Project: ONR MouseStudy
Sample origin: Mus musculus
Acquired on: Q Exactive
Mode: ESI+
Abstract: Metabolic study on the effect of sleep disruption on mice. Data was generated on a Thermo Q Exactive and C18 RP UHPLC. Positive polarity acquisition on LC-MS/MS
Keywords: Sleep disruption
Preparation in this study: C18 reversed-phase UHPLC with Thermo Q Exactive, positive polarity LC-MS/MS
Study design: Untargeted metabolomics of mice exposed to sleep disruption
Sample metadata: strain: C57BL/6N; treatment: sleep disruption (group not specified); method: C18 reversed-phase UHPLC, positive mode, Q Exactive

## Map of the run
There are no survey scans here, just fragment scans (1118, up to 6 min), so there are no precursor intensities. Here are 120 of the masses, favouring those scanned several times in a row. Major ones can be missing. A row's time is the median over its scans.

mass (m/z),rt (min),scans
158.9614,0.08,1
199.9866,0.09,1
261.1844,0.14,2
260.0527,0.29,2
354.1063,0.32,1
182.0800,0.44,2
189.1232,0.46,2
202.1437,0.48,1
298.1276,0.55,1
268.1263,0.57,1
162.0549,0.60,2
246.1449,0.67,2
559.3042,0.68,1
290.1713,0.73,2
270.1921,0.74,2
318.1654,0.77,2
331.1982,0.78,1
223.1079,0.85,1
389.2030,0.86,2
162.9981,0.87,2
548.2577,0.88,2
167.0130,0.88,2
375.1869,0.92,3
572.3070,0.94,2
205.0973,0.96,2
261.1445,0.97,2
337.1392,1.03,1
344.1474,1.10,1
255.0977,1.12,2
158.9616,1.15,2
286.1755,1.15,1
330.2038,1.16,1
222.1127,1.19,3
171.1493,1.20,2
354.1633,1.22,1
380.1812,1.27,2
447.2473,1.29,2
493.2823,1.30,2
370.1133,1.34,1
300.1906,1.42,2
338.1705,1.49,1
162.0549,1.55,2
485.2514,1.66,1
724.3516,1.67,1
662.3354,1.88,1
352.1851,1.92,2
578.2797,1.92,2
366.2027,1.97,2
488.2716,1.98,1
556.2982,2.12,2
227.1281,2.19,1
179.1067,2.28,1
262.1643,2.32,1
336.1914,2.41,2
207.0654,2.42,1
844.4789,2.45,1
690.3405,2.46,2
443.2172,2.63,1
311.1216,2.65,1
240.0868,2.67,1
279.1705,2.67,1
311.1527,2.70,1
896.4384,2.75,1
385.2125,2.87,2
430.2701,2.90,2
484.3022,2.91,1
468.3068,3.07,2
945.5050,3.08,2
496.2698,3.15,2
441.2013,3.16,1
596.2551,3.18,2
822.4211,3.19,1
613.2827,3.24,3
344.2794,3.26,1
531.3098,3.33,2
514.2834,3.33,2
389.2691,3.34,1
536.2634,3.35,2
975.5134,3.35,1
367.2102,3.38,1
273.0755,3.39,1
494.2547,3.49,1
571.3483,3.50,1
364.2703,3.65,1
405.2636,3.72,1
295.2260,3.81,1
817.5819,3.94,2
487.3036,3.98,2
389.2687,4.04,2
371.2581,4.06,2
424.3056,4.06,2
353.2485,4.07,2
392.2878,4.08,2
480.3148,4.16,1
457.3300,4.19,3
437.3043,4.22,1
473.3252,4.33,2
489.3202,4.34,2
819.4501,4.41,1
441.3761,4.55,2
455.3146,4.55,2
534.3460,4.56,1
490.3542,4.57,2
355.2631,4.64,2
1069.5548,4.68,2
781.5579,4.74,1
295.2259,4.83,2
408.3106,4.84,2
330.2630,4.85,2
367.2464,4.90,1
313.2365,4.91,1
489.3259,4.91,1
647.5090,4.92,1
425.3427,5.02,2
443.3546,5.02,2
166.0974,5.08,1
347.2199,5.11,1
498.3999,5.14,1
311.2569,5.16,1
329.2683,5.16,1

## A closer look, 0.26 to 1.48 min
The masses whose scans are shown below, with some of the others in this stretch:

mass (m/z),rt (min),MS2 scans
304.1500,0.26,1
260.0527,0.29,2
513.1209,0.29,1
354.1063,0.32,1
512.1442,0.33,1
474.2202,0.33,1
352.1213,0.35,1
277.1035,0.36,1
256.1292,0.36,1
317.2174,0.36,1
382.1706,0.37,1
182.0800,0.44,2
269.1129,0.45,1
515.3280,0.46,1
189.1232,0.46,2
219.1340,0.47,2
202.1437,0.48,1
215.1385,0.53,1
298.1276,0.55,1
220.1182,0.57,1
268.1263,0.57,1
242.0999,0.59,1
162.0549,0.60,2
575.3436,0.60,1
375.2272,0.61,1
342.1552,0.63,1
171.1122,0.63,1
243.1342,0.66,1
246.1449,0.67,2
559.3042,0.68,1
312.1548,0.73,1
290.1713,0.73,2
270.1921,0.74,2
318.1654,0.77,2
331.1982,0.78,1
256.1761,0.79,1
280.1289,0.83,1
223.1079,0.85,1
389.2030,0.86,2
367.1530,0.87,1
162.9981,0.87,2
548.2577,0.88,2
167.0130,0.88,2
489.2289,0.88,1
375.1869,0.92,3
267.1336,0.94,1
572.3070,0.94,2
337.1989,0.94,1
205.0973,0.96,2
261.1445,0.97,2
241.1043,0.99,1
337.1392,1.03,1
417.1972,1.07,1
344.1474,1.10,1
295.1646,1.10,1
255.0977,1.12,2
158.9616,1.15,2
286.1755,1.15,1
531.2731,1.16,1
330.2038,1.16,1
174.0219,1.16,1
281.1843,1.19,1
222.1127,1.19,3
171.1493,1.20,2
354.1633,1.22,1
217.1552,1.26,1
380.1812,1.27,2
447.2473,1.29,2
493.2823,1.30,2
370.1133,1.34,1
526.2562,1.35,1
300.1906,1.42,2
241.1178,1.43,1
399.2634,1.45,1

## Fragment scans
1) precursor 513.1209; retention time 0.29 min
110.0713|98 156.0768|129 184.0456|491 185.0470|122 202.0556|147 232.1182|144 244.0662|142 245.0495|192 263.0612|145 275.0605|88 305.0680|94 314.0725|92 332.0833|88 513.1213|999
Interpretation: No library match. Ranked ion formulas (unconfirmed): C16H26N4O13P+, score 0.12. By mass alone: 156.0768 C6H10N3O2+, 110.0713 C5H8N3+.

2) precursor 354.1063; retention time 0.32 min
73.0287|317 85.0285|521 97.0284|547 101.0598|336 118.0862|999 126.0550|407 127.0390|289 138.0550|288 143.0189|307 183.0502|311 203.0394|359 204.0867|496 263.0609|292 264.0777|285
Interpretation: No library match. Formula: undetermined. By mass alone: 138.0550 C7H8NO2+, 127.0390 C6H7O3+, 126.0550 C6H8NO2+, 118.0862 C5H12NO2+, 101.0598 C5H9O2+, 97.0284 C5H5O2+, 85.0285 C4H5O2+, 73.0287 C3H5O2+.

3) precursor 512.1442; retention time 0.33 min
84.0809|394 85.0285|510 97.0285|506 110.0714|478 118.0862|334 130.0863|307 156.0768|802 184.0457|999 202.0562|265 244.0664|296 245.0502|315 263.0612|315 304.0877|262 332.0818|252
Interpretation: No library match. Formula: undetermined. Neutral losses: C6H12O6 to 332.0818. By mass alone: 156.0768 C6H10N3O2+, 130.0863 C6H12NO2+, 118.0862 C5H12NO2+, 110.0714 C5H8N3+, 97.0285 C5H5O2+, 85.0285 C4H5O2+, 84.0809 C5H10N+.

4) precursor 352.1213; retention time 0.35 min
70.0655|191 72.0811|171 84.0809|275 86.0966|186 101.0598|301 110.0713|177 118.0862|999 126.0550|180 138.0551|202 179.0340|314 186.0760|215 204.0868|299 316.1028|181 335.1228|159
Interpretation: Ion C13H22NO10+, likely [M+H]+ of C13H21NO10; structure open. Estimated probability 0.96.
Peak formulas, by exact mass:
  335.1228: C13H21NO9+•
  316.1028: C13H18NO8+ (2 H2O lost)
  204.0868: C8H14NO5+
  186.0760: C8H12NO4+
  179.0340: C9H7O4+
  138.0551: C7H8NO2+
  126.0550: C6H8NO2+
  118.0862: C5H12NO2+
  101.0598: C5H9O2+
  86.0966: C5H12N+
  84.0809: C5H10N+
  72.0811: C4H10N+
  70.0655: C4H8N+
Chance of each structure for C13H21NO10 [M+H]+:
  N-Acetyl-9-O-acetylneuraminic acid, CC(=O)NC1C(O)CC(O)(C(=O)O)OC1C(O)C(O)COC(C)=O, p=0.23
  7-O-Acetyl-N-acetylneuraminic acid, CC(=O)NC1C(O)CC(O)(C(=O)O)OC1C(OC(C)=O)C(O)CO, p=0.07
  CC(=O)NC1C(OC(C)=O)CC(O)(C(=O)O)OC1C(O)C(O)CO, p=0.05
  something else, p=0.65

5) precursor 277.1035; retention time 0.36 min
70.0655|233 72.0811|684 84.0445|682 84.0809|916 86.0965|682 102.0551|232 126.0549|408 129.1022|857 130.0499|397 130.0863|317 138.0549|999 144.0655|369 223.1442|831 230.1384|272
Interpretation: Ion C10H17N2O7+, likely [M+H]+ of C10H16N2O7; structure open. Estimated probability 0.95.
Peak formulas, by exact mass:
  144.0655: C6H10NO3+
  138.0549: C7H8NO2+
  130.0863: C6H12NO2+
  130.0499: C5H8NO3+
  129.1022: C6H13N2O+
  126.0549: C6H8NO2+
  102.0551: C4H8NO2+
  86.0965: C5H12N+
  84.0809: C5H10N+
  84.0445: C4H6NO+
  72.0811: C4H10N+
  70.0655: C4H8N+
Chance of each structure for C10H16N2O7 [M+H]+:
  .gamma.-Glutamyl-L-glutamic Acid, NC(CCC(=O)NC(CCC(=O)O)C(=O)O)C(=O)O, p=0.09
  Glu-glu, NC(CCC(=O)O)C(=O)NC(CCC(=O)O)C(=O)O, p=0.03
  something else, p=0.88

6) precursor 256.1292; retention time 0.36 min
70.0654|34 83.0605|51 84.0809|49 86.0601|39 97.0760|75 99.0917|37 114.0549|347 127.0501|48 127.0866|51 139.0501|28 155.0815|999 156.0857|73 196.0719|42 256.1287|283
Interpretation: The ion is C11H18N3O4+. Estimated probability 0.96. Likely class: Carboxylic acids and derivatives.
Peak formulas, by exact mass:
  256.1287: precursor
  196.0719: C8H10N3O3+ (C3H8O lost)
  155.0815: C7H11N2O2+
  127.0866: C6H11N2O+
  127.0501: C5H7N2O2+
  114.0549: C5H8NO2+
  97.0760: C5H9N2+
  84.0809: C5H10N+
  83.0605: C4H7N2+

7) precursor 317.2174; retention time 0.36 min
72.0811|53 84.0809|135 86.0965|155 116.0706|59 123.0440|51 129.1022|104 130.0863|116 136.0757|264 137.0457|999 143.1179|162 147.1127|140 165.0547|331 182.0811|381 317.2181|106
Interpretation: Ion C14H29N4O4+, likely [M+H]+ of C14H28N4O4; structure open. Estimated probability 1.00. Likely class: Polypeptides.
Peak formulas, by exact mass:
  317.2181: precursor
  165.0547: C9H9O3+
  147.1127: C6H15N2O2+
  143.1179: C7H15N2O+
  137.0457: C5H5N4O+
  136.0757: C8H10NO+
  130.0863: C6H12NO2+
  129.1022: C6H13N2O+
  123.0440: C7H7O2+
  116.0706: C5H10NO2+
  86.0965: C5H12N+
  84.0809: C5H10N+
  72.0811: C4H10N+
Chance of each structure for C14H28N4O4 [M+H]+:
  glycylisoleucyllysine, CCC(C)C(NC(=O)CN)C(=O)NC(CCCCN)C(=O)O, p=0.06
  leucylglycyllysine, CC(C)CC(N)C(=O)NCC(=O)NC(CCCCN)C(=O)O, p=0.03
  isoleucylglycyllysine, CCC(C)C(N)C(=O)NCC(=O)NC(CCCCN)C(=O)O, p=0.03
  something else, p=0.88

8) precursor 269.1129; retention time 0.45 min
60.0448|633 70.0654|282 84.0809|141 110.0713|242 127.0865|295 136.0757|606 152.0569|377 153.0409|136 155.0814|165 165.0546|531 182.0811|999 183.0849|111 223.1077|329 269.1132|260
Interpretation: C12H16N2O5, [M+H]+: Ser-Tyr or an isomer (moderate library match). O=C(O)C(Cc1ccc(O)cc1)NC(=O)C(N)CO. Compound class: Carboxylic acids and derivatives.
Peak formulas, by exact mass:
  269.1132: precursor
  223.1077: C11H15N2O3+ (CH2O2 lost)
  182.0811: C9H12NO3+ (C3H5NO2 lost)
  165.0546: C9H9O3+
  136.0757: C8H10NO+
  60.0448: C2H6NO+

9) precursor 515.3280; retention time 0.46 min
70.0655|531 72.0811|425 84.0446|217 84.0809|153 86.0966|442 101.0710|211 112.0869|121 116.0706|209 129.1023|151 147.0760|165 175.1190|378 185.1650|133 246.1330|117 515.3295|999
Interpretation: Ion C22H43N8O6+, likely [M+H]+ of C22H42N8O6; structure open. Estimated probability 0.94. Likely class: Polypeptides.
Peak formulas, by exact mass:
  515.3295: precursor
  246.1330: C11H20NO5+
  185.1650: C10H21N2O+
  175.1190: C6H15N4O2+
  147.0760: C5H11N2O3+
  129.1023: C6H13N2O+
  116.0706: C5H10NO2+
  112.0869: C5H10N3+
  101.0710: C4H9N2O+
  86.0966: C5H12N+
  84.0809: C5H10N+
  84.0446: C4H6NO+
  72.0811: C4H10N+
  70.0655: C4H8N+

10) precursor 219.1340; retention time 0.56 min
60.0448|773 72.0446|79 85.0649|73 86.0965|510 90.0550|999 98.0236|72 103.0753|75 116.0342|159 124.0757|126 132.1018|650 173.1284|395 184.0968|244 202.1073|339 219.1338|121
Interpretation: Ion C9H19N2O4+, likely [M+H]+ of C9H18N2O4; structure open. Estimated probability 0.95. Likely class: Carboxylic acids and derivatives.
Peak formulas, by exact mass:
  219.1338: precursor
  202.1073: C9H16NO4+ (NH3 lost)
  184.0968: C9H14NO3+ (H2O + NH3 lost)
  173.1284: C8H17N2O2+ (CH2O2 lost)
  132.1018: C6H14NO2+ (C3H5NO2 lost)
  124.0757: C7H10NO+
  116.0342: C4H6NO3+
  103.0753: C5H11O2+
  98.0236: C4H4NO2+
  90.0550: C3H8NO2+
  86.0965: C5H12N+
  85.0649: C5H9O+
  72.0446: C3H6NO+
  60.0448: C2H6NO+
Chance of each structure for C9H18N2O4 [M+H]+:
  Pantothenamide, CC(C)(CO)C(O)C(=O)NCCC(N)=O, p=0.47
  CC(C)(CN)C(O)C(=O)NCCC(=O)O, p=0.04
  something else, p=0.49

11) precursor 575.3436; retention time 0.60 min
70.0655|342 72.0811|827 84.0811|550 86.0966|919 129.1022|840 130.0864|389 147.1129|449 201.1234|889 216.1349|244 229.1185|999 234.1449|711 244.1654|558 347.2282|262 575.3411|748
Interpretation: Ion C25H47N6O9+, likely [M+H]+ of C25H46N6O9; structure open. Estimated probability 0.99. Likely class: Carboxylic acids and derivatives.
Peak formulas, by exact mass:
  575.3411: precursor
  347.2282: C15H31N4O5+
  244.1654: C11H22N3O3+
  234.1449: C9H20N3O4+
  229.1185: C10H17N2O4+
  216.1349: C9H18N3O3+
  201.1234: C9H17N2O3+
  147.1129: C6H15N2O2+
  130.0864: C6H12NO2+
  129.1022: C6H13N2O+
  86.0966: C5H12N+
  84.0811: C5H10N+
  72.0811: C4H10N+
  70.0655: C4H8N+
Chance of each structure for C25H46N6O9 [M+H]+:
  CCC(C)C(NC(=O)C(CCC(=O)O)NC(=O)C(N)C(C)C)C(=O)NC(CO)C(=O)NC(CCCCN)C(=O)O (in silico), p=0.13
  something else, p=0.87

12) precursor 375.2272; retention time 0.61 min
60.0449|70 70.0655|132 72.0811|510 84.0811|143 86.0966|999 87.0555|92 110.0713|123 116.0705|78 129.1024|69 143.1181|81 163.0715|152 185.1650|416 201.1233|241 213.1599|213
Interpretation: Best formula C21H30N2O4 as [M+H]+; not identified further.
Peak formulas, by exact mass:
  213.1599: C11H21N2O2+
  201.1233: C9H17N2O3+
  185.1650: C10H21N2O+
  163.0715: C5H11N2O4+
  143.1181: C7H15N2O+
  129.1024: C6H13N2O+
  116.0705: C5H10NO2+
  87.0555: C3H7N2O+
  86.0966: C5H12N+
  84.0811: C5H10N+
  72.0811: C4H10N+
  70.0655: C4H8N+
  60.0449: C2H6NO+

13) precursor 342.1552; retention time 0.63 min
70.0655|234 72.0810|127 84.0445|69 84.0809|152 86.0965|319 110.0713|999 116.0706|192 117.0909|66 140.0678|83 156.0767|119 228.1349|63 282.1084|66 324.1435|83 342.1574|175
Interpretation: The ion is C17H20N5O3+. Estimated probability 1.00. Likely class: Carboxylic acids and derivatives.
Peak formulas, by exact mass:
  342.1574: precursor
  156.0767: C6H10N3O2+
  117.0909: C6H13O2+
  116.0706: C5H10NO2+
  110.0713: C5H8N3+
  86.0965: C5H12N+
  84.0809: C5H10N+
  84.0445: C4H6NO+
  72.0810: C4H10N+
  70.0655: C4H8N+

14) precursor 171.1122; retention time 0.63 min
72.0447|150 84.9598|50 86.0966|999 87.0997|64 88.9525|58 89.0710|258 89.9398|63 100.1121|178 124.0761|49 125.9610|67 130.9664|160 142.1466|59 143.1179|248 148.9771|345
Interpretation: The ion is C8H15N2O2+. Estimated probability 1.00.
Peak formulas, by exact mass:
  143.1179: C7H15N2O+ (CO lost)
  124.0761: C7H10NO+ (CH5NO lost)
  100.1121: C6H14N+ (C2HNO2 lost)
  89.0710: C3H9N2O+ (C5H6O lost)
  86.0966: C5H12N+ (C3H3NO2 lost)
  72.0447: C3H6NO+ (C5H9NO lost)
Chance of each structure for C8H14N2O2 [M+H]+:
  2-methyl-5-propan-2-yl-2,5-dihydropyrazine-3,6-diol, CC1N=C(O)C(C(C)C)N=C1O, p=0.12
  3-(2-methylpropyl)piperazine-2,5-dione, CC(C)CC1NC(=O)CNC1=O, p=0.04
  something else, p=0.84

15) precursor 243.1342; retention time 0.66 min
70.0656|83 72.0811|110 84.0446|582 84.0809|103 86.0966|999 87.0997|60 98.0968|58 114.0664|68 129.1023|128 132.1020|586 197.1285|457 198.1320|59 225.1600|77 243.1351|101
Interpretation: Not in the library, but it fragments like Pyroglutamylvaline (CC(C)C(NC(=O)C1CCC(=O)N1)C(=O)O) offset by +14.0157 = +CH2. So [M+H]+ of C11H18N2O4. Probably one more CH2 (methylated form or homolog); the site is not known. Treat the relationship as a lead only.
Peak formulas, by exact mass:
  243.1351: precursor
  197.1285: C10H17N2O2+ (CH2O2 lost)
  132.1020: C6H14NO2+
  86.0966: C5H12N+
  84.0809: C5H10N+
  84.0446: C4H6NO+
  72.0811: C4H10N+
  70.0656: C4H8N+

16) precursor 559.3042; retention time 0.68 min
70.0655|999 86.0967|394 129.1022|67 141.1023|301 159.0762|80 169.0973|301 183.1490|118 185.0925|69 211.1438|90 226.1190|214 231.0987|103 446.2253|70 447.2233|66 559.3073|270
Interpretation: Ion C24H43N6O9+, likely [M+H]+ of C24H42N6O9; structure open. Estimated probability 0.91. Likely class: Polypeptides.
Peak formulas, by exact mass:
  559.3073: precursor
  447.2233: C22H31N4O6+
  446.2253: C18H32N5O8+
  226.1190: C10H16N3O3+
  211.1438: C11H19N2O2+
  185.0925: C8H13N2O3+
  183.1490: C10H19N2O+
  169.0973: C8H13N2O2+
  159.0762: C6H11N2O3+
  141.1023: C7H13N2O+
  129.1022: C6H13N2O+
  86.0967: C5H12N+
  70.0655: C4H8N+

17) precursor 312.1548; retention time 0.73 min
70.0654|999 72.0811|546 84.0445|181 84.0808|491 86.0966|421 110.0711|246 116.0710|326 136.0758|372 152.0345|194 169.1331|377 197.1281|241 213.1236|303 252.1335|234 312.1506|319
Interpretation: Ion formula probably C14H22N3O5+. This ion alone may not settle the call. Estimated probability 0.90.
Peak formulas, by exact mass:
  252.1335: C12H18N3O3+ (C2H4O2 lost)
  213.1236: C10H17N2O3+ (C4H5NO2 lost)
  197.1281: C10H17N2O2+
  169.1331: C9H17N2O+
  152.0345: C7H6NO3+
  136.0758: C8H10NO+
  116.0710: C5H10NO2+
  110.0711: C5H8N3+
  86.0966: C5H12N+
  84.0808: C5H10N+
  84.0445: C4H6NO+
  72.0811: C4H10N+
  70.0654: C4H8N+

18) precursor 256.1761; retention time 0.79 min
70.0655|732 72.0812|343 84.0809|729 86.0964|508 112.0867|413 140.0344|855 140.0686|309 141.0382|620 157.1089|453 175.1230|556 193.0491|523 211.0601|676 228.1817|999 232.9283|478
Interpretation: Ion formula probably C10H26NO6+. This spectrum alone may not be enough to confirm it.

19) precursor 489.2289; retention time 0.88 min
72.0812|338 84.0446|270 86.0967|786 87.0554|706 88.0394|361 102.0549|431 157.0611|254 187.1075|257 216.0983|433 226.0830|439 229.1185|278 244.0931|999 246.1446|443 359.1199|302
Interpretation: Ion C19H33N6O9+, likely [M+H]+ of C19H32N6O9; structure open. Estimated probability 0.97. Likely class: Polypeptides.
Peak formulas, by exact mass:
  359.1199: C13H19N4O8+
  246.1446: C10H20N3O4+
  244.0931: C9H14N3O5+
  229.1185: C10H17N2O4+
  226.0830: C9H12N3O4+
  216.0983: C8H14N3O4+
  187.1075: C8H15N2O3+
  157.0611: C6H9N2O3+
  102.0549: C4H8NO2+
  88.0394: C3H6NO2+
  87.0554: C3H7N2O+
  86.0967: C5H12N+
  84.0446: C4H6NO+
  72.0812: C4H10N+
Chance of each structure for C19H32N6O9 [M+H]+:
  CCC(C)C(NC(=O)C(CC(N)=O)NC(=O)C(CCC(=O)O)NC(=O)C(N)CC(N)=O)C(=O)O, p=0.10
  CC(C)CC(NC(=O)C(CC(N)=O)NC(=O)C(CCC(=O)O)NC(=O)C(N)CC(N)=O)C(=O)O (in silico), p=0.08
  something else, p=0.82

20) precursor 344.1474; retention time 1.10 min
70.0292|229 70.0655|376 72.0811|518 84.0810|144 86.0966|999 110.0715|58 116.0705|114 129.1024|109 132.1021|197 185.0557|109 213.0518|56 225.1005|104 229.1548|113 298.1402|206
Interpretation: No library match. Formula: undetermined. By mass alone: 132.1021 C6H14NO2+, 129.1024 C6H13N2O+, 116.0705 C5H10NO2+, 86.0966 C5H12N+, 84.0810 C5H10N+, 72.0811 C4H10N+, 70.0655 C4H8N+, 70.0292 C3H4NO+.

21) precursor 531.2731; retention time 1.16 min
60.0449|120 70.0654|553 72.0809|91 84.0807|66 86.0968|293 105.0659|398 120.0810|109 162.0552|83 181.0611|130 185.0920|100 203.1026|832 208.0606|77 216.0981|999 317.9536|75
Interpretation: Ion C22H39N6O9+, likely [M+H]+ of C22H38N6O9; structure open. Estimated probability 0.92. Likely class: Polypeptides.
Peak formulas, by exact mass:
  216.0981: C8H14N3O4+
  208.0606: C10H10NO4+
  203.1026: C8H15N2O4+
  185.0920: C8H13N2O3+
  181.0611: C8H9N2O3+
  162.0552: C9H8NO2+
  120.0810: C8H10N+
  105.0659: C3H9N2O2+
  86.0968: C5H12N+
  84.0807: C5H10N+
  72.0809: C4H10N+
  70.0654: C4H8N+
  60.0449: C2H6NO+

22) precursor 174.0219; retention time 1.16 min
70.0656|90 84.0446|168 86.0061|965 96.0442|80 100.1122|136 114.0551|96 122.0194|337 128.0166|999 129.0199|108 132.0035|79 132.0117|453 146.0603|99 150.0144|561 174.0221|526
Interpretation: The ion is C6H8NO3S+. Estimated probability 0.94.
Peak formulas, by exact mass:
  174.0221: precursor
  132.0117: C4H6NO2S+ (C2H2O lost)
  128.0166: C5H6NOS+ (CH2O2 lost)
  114.0551: C5H8NO2+ (COS lost)
  96.0442: C5H6NO+ (CH2O2S lost)
  86.0061: C3H4NS+ (C3H4O3 lost)
  84.0446: C4H6NO+ (C2H2O2S lost)
  70.0656: C4H8N+
Chance of each structure for C6H7NO3S [M+H]+:
  7-oxo-4-thia-1-azabicyclo[3.2.0]heptane-2-carboxylic acid, O=C(O)C1CSC2CC(=O)N21, p=0.17
  CC(=O)C1=NC(C(=O)O)CS1 (in silico), p=0.16
  7-oxo-4-thia-1-azabicyclo[3.2.0]heptane-3-carboxylic acid, O=C(O)C1CN2C(=O)CC2S1, p=0.04
  something else, p=0.63

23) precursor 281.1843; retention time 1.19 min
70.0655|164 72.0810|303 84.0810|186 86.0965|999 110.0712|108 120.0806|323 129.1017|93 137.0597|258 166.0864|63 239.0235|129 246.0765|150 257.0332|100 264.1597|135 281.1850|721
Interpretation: Ion C15H25N2O3+, likely [M+H]+ of C15H24N2O3; structure open. Estimated probability 0.94.
Peak formulas, by exact mass:
  281.1850: precursor
  264.1597: C15H22NO3+ (NH3 lost)
  166.0864: C9H12NO2+
  137.0597: C8H9O2+
  129.1017: C6H13N2O+
  120.0806: C8H10N+
  86.0965: C5H12N+
  84.0810: C5H10N+
  72.0810: C4H10N+
  70.0655: C4H8N+
Chance of each structure for C15H24N2O3 [M+H]+:
  COc1cc(CCC(=O)NCCCCCN)ccc1O (in silico), p=0.19
  something else, p=0.81

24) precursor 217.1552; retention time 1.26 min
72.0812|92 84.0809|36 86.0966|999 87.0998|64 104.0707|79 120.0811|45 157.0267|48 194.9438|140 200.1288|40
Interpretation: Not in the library, but it fragments like H-Leu-Ile-OH (CCC(C)C(NC(=O)C(N)CC(C)C)C(=O)O) offset by -28.0313 = -C2H4. So [M+H]+ of C10H20N2O3. The formula is firmer than the structure.
Peak formulas, by exact mass:
  120.0811: C8H10N+
  104.0707: C4H10NO2+
  86.0966: C5H12N+
  84.0809: C5H10N+
  72.0812: C4H10N+

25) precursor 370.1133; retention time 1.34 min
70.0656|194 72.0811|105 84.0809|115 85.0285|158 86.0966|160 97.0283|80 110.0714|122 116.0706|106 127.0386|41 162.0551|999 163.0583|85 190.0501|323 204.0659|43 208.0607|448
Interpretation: Ion C16H20NO9+, likely [M+H]+ of C16H19NO9; structure open. Estimated probability 0.98.
Peak formulas, by exact mass:
  208.0607: C10H10NO4+
  204.0659: C11H10NO3+
  190.0501: C10H8NO3+
  162.0551: C9H8NO2+
  127.0386: C6H7O3+
  116.0706: C5H10NO2+
  97.0283: C5H5O2+
  86.0966: C5H12N+
  85.0285: C4H5O2+
  84.0809: C5H10N+
  72.0811: C4H10N+
  70.0656: C4H8N+
Chance of each structure for C16H19NO9 [M+H]+:
  7-hydroxy-2-oxindole-3-acetic acid beta-glucoside, O=C(O)CC1C(=O)Nc2c(OC3OC(CO)C(O)C(O)C3O)cccc21, p=0.11
  something else, p=0.89

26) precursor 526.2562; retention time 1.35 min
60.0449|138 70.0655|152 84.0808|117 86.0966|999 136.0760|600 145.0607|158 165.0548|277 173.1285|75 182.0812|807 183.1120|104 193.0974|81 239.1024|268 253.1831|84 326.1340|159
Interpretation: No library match. Formula: undetermined. By mass alone: 145.0607 C5H9N2O3+, 136.0760 C8H10NO+, 86.0966 C5H12N+, 84.0808 C5H10N+, 70.0655 C4H8N+, 60.0449 C2H6NO+.

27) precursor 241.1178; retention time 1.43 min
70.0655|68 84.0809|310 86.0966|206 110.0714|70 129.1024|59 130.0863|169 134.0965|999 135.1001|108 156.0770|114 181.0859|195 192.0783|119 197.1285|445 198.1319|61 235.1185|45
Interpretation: Ion C11H17N2O4+, likely [M+H]+ of C11H16N2O4; structure open. Estimated probability 0.88. Likely class: Carboxylic acids and derivatives.
Peak formulas, by exact mass:
  197.1285: C10H17N2O2+ (CO2 lost)
  181.0859: C10H13O3+ (CH4N2O lost)
  134.0965: C9H12N+
  130.0863: C6H12NO2+
  129.1024: C6H13N2O+
  86.0966: C5H12N+
  84.0809: C5H10N+
  70.0655: C4H8N+
Chance of each structure for C11H16N2O4 [M+H]+:
  NC(CCCCn1cccc1C(=O)O)C(=O)O (in silico), p=0.12
  something else, p=0.88

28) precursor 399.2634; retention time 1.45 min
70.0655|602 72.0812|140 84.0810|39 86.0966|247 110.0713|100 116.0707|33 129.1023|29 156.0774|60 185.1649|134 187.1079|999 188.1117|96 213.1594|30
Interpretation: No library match. Ranked ion formulas (unconfirmed): C24H35N2O3+, score 0.54. If right, neutral C24H34N2O3, [M+H]+. Assuming C24H35N2O3+: assigned product ions: 187.1079 C8H15N2O3+, 185.1649 C10H21N2O+, 86.0966 C5H12N+, 72.0812 C4H10N+, 70.0655 C4H8N+.

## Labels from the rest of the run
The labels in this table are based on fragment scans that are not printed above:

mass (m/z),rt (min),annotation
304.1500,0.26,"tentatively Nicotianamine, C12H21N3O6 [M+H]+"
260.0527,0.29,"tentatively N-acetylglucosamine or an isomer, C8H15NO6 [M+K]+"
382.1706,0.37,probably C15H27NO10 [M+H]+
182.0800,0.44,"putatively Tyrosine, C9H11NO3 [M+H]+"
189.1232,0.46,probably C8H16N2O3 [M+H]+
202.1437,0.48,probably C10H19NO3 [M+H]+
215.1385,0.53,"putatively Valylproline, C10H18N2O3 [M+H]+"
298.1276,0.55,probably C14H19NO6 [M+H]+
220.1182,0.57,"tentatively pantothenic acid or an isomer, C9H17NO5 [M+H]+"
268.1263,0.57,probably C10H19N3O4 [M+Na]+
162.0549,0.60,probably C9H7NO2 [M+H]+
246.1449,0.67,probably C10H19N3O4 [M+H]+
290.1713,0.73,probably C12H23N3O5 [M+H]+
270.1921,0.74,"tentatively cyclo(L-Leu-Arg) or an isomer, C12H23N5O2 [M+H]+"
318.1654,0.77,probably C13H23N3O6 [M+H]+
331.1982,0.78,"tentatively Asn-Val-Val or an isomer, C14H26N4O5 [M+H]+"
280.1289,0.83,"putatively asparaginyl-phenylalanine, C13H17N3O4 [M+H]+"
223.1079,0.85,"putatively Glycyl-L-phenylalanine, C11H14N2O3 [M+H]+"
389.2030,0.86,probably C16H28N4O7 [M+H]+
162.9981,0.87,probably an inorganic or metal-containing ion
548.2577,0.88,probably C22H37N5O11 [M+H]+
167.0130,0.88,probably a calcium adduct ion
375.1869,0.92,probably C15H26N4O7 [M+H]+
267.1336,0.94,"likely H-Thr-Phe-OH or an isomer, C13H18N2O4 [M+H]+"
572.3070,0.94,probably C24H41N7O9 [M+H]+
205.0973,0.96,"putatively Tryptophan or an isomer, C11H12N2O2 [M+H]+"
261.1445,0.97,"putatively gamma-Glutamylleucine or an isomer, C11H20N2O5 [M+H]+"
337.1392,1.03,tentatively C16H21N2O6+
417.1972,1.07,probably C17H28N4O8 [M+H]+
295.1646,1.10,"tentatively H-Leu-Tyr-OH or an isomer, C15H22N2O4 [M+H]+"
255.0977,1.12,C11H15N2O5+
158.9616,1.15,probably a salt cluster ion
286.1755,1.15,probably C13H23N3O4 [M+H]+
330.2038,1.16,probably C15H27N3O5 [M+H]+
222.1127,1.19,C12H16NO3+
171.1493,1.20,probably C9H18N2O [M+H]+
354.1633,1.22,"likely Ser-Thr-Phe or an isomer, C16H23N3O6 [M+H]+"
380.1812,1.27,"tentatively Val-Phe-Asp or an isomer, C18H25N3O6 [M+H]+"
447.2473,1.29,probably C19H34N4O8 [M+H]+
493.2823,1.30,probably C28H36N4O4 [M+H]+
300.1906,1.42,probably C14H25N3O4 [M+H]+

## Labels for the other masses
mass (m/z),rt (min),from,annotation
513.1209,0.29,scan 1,no label
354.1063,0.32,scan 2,no label
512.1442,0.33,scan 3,no label
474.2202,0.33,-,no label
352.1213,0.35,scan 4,probably C13H21NO10 [M+H]+
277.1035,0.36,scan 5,probably C10H16N2O7 [M+H]+
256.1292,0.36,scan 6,C11H18N3O4+
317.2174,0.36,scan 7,probably C14H28N4O4 [M+H]+
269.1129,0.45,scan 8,"tentatively Ser-Tyr or an isomer, C12H16N2O5 [M+H]+"
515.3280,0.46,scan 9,probably C22H42N8O6 [M+H]+
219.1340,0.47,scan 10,probably C9H18N2O4 [M+H]+
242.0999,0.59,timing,probably [M+Na]+ of the molecule that gives 220.1182 (tentatively pantothenic acid or an isomer)
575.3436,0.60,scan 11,probably C25H46N6O9 [M+H]+
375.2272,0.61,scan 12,probably C21H30N2O4 [M+H]+
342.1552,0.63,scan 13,C17H20N5O3+
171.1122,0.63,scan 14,C8H15N2O2+
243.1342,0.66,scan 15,probably C11H18N2O4 [M+H]+
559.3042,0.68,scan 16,probably C24H42N6O9 [M+H]+
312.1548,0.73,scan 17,tentatively C14H22N3O5+
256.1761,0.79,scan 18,tentatively C10H26NO6+
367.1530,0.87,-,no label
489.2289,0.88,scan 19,probably C19H32N6O9 [M+H]+
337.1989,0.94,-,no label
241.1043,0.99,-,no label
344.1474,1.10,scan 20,no label
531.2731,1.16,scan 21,probably C22H38N6O9 [M+H]+
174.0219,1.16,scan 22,C6H8NO3S+
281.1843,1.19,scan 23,probably C15H24N2O3 [M+H]+
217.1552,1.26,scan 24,probably C10H20N2O3 [M+H]+
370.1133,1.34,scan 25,probably C16H19NO9 [M+H]+
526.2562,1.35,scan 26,no label
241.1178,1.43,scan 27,probably C11H16N2O4 [M+H]+
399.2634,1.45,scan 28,no label

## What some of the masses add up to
- At 0.57 min, 2 masses probably come from one molecule, tentatively pantothenic acid or an isomer (C9H17NO5): 220.1182 [M+H]+ and 242.0999 [M+Na]+.